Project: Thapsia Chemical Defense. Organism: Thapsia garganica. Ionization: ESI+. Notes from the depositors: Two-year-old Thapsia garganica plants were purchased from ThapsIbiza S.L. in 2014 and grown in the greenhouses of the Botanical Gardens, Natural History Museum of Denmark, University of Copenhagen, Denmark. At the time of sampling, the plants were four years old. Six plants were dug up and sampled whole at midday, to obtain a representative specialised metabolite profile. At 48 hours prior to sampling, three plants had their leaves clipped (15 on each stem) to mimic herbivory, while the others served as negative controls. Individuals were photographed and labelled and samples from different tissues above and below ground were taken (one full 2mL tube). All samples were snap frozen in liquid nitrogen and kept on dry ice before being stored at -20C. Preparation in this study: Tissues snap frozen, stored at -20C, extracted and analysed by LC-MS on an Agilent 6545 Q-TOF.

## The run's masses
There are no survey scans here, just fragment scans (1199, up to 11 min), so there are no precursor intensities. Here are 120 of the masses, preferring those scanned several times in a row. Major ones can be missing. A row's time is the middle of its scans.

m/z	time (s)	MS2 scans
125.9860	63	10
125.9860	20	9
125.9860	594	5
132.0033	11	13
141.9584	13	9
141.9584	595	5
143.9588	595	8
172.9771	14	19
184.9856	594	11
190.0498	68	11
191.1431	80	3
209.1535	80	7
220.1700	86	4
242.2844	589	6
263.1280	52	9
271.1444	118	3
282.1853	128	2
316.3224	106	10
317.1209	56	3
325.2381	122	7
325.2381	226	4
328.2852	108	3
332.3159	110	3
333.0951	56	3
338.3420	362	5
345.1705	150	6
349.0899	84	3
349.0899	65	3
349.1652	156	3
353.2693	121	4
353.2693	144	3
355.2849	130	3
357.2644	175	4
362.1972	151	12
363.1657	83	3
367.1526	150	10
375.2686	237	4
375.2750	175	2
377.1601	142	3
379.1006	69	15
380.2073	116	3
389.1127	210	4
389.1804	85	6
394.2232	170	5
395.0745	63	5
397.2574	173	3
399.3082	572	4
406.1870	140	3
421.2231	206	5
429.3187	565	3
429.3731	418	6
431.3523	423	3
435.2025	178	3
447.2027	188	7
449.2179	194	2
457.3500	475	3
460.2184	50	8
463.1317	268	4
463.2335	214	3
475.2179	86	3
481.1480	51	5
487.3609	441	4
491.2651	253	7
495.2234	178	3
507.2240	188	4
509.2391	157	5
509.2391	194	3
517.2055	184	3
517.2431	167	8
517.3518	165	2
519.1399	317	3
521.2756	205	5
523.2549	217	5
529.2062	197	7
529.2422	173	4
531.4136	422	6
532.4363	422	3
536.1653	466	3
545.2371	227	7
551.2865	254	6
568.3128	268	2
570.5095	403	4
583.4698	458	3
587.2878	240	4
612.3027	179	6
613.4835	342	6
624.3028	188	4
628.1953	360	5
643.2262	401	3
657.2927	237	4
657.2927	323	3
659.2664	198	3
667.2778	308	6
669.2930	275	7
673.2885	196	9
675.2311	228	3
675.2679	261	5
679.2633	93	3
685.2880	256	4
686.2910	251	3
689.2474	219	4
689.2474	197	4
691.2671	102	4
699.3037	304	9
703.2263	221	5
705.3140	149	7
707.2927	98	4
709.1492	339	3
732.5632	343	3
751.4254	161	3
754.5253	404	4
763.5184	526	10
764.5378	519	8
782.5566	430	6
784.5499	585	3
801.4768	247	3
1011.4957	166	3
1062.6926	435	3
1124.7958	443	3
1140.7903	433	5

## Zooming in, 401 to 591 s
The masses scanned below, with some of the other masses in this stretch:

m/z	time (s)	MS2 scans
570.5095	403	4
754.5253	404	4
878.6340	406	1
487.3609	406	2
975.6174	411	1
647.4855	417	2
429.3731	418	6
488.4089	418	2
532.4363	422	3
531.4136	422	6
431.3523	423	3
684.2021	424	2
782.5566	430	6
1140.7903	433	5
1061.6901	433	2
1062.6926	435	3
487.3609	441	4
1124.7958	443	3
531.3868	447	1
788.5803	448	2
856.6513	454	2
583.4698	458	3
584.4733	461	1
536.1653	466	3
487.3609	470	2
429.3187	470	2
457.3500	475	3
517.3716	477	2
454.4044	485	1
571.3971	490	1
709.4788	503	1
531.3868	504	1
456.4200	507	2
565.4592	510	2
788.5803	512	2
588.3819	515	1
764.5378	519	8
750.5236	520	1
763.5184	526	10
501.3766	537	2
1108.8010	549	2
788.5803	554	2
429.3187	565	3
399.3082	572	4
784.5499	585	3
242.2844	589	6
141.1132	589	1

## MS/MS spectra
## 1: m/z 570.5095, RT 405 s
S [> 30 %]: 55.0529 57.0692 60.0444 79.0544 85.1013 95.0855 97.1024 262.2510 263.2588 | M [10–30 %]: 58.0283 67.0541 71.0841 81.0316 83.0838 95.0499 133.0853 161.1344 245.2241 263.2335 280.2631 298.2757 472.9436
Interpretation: Tentative composition C34H68NO5+.
Peaks: 280.2631: C18H34NO+; 262.2510: C18H32N+; 245.2241: C18H29+; 95.0855: C7H11+; 95.0499: C6H7O+; 85.1013: C6H13+; 79.0544: C6H7+; 67.0541: C5H7+; 57.0692: C4H9+

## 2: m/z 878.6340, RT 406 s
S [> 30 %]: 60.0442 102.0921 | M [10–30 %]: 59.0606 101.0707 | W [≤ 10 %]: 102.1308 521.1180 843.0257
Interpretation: Fragments with one fitting formula: 102.0921 C5H12NO+, 101.0707 C4H9N2O+, 60.0442 C2H6NO+, 59.0606 C2H7N2+.

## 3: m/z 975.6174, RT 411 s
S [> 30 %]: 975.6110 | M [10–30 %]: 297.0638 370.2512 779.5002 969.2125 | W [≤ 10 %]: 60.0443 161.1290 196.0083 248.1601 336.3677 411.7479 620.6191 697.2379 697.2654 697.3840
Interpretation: Tentative composition C53H87N2O14+.
Peaks: 975.6110: precursor; 779.5002: C42H71N2O11+; 697.3840: C35H57N2O12+; 370.2512: C27H32N+; 196.0083: C4H6NO8+; 161.1290: C7H17N2O2+; 60.0443: C2H6NO+

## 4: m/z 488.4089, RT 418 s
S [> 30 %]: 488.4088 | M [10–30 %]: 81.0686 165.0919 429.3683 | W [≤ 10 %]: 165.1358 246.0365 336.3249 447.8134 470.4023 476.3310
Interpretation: Tentative composition C31H54NO3+. This scan alone may not settle the call.

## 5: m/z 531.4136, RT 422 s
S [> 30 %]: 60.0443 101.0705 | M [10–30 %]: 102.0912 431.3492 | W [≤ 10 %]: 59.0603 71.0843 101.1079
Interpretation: Fragments with one fitting formula: 101.0705 C4H9N2O+, 60.0443 C2H6NO+, 59.0603 C2H7N2+. Formula candidates: C32H55N2O4+ 0.38.

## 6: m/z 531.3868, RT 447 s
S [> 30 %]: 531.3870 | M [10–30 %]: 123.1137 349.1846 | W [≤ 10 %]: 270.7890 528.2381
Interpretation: Ion C27H56NaO8+, likely [M+Na]+ of C27H56O8; structure open. Another ion of the same compound would help confirm this.
Peaks: 531.3870: precursor; 349.1846: C14H30NaO8+

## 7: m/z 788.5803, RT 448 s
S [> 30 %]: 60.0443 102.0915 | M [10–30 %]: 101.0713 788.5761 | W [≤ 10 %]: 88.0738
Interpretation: Fragments with one fitting formula: 101.0713 C4H9N2O+, 60.0443 C2H6NO+.

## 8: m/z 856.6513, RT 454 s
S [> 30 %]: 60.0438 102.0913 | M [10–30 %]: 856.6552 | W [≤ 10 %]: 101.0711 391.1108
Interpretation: Fragments with one fitting formula: 101.0711 C4H9N2O+, 60.0438 C2H6NO+.

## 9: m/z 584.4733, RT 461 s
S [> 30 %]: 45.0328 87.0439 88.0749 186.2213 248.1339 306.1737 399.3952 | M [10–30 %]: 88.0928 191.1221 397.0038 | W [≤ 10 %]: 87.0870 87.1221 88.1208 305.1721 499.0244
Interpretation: Tentative composition C30H66NO9+. This scan alone may not settle the call.
Peaks: 186.2213: C12H28N+; 87.0439: C4H7O2+; 45.0328: C2H5O+

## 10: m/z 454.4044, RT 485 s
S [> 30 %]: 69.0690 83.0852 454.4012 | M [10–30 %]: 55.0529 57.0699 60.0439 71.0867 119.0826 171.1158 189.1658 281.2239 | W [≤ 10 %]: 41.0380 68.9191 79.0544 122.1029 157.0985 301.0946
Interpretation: Ion C31H52NO+, likely [M+H]+ of C31H51NO; structure open.
Structure candidates for C31H51NO [M+H]+, most likely first: CCC(C=CC(C)C1CCC2C3CC=C4CC(NC(C)=O)CCC4(C)C3CCC12C)C(C)C (in silico) (0.16); C=C(C)C(=O)NC1CCC2(C)C(=CCC3C2CCC2(C)C(C(C)CCCC(C)C)CCC32)C1 (0.06); CC(C)CCCC(C)C1CCC2C3CC=C4CC(N5CCCC5=O)CCC4(C)C3CCC12C (0.04); none of these (0.74)
Peaks: 454.4012: precursor; 281.2239: C21H29+; 171.1158: C13H15+; 83.0852: C6H11+; 79.0544: C6H7+; 69.0690: C5H9+; 60.0439: C2H6NO+; 57.0699: C4H9+; 41.0380: C3H5+

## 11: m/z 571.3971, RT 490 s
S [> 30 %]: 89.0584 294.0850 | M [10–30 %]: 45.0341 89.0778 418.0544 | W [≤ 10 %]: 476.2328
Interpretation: Fragments with one fitting formula: 89.0584 C4H9O2+, 45.0341 C2H5O+. Often a marker: 89.0584 (polyethylene glycol unit); isomers are possible. Formula candidates: C28H60O9P+ 0.11.

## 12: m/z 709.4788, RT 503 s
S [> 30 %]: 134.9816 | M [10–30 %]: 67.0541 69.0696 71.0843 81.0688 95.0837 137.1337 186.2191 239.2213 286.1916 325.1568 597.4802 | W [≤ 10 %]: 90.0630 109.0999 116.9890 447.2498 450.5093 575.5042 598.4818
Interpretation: Ion C38H71NaO8P+, likely [M+Na]+ of C38H71O8P; structure open. Class: Glycerophospholipids.
Peaks: 575.5042: C37H67O4+; 134.9816: CH5NaO4P+; 109.0999: C8H13+; 81.0688: C6H9+; 71.0843: C5H11+; 69.0696: C5H9+; 67.0541: C5H7+

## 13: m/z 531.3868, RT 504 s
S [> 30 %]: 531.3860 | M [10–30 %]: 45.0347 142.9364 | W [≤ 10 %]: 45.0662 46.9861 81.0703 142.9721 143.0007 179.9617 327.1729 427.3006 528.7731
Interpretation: Tentative composition C27H56NaO8+. Another ion of the same compound would help confirm this.

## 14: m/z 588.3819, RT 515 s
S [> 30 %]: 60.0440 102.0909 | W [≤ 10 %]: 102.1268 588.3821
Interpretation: Fragments with one fitting formula: 102.1268 C6H16N+, 60.0440 C2H6NO+.

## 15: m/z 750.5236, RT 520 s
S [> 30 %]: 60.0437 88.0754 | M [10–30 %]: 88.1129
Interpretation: Fragments with one fitting formula: 88.1129 C5H14N+, 88.0754 C4H10NO+, 60.0437 C2H6NO+. Formula candidates: C39H77NO10P+ 0.17.

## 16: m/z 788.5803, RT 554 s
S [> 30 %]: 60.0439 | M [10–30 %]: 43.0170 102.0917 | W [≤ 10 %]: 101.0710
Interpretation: Fragments with one fitting formula: 102.0917 C5H12NO+, 60.0439 C2H6NO+, 43.0170 C2H3O+.

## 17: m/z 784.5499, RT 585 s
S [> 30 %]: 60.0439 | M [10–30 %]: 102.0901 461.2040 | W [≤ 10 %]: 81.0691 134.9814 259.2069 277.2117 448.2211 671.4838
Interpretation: Tentative composition C43H79NO9P+.
Peaks: 259.2069: C18H27O+; 102.0901: C5H12NO+; 81.0691: C6H9+; 60.0439: C2H6NO+

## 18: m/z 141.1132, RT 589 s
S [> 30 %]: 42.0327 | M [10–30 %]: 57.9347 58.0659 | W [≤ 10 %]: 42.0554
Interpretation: [M+H]+ of C6H12N4; best candidate, uncertain: Methenamine, C1N2CN3CN1CN(C2)C3.
Structure candidates for C6H12N4 [M+H]+, most likely first: Methenamine, C1N2CN3CN1CN(C2)C3 (0.65); 1,3,5-triazatricyclo[3.3.1.03,7]nonan-7-amine, NC12CN3CN(CN1C3)C2 (0.09); N,N-dimethyl-1-(2-methyl-1,2,4-triazol-3-yl)methanamine, CN(C)Cc1ncnn1C (0.04); none of these (0.22)
Peaks: 58.0659: C3H8N+ (loss of C3H5N3); 42.0327: C2H4N+ (loss of C4H9N3)

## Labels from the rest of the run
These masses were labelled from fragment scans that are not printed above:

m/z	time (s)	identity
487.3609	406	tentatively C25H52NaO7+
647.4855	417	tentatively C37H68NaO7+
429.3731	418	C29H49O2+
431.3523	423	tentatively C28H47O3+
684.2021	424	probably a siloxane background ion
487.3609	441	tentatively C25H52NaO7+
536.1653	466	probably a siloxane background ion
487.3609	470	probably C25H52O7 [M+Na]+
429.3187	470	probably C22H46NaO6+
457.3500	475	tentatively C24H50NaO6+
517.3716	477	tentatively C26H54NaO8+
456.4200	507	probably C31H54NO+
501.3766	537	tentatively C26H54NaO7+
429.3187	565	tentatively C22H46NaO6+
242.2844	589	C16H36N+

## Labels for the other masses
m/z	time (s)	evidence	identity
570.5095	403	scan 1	tentatively C34H68NO5+
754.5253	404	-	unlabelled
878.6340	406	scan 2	unlabelled
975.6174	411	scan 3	tentatively C53H87N2O14+
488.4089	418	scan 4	tentatively C31H54NO3+
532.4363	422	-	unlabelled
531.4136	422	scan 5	unlabelled
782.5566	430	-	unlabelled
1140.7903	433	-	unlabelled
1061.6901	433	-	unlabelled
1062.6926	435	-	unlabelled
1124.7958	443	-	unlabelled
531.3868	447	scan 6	probably C27H56O8 [M+Na]+
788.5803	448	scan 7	unlabelled
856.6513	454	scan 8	unlabelled
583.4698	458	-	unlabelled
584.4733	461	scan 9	tentatively C30H66NO9+
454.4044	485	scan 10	probably C31H51NO [M+H]+
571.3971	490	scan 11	unlabelled
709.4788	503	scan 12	probably C38H71O8P [M+Na]+
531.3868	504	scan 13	tentatively C27H56NaO8+
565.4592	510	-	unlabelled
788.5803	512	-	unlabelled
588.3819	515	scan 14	unlabelled
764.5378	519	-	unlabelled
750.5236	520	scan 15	unlabelled
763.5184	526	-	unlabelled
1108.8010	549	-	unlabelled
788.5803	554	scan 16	unlabelled
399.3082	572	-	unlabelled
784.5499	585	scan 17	tentatively C43H79NO9P+
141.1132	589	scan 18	tentatively Methenamine, C6H12N4 [M+H]+, usually a lab contaminant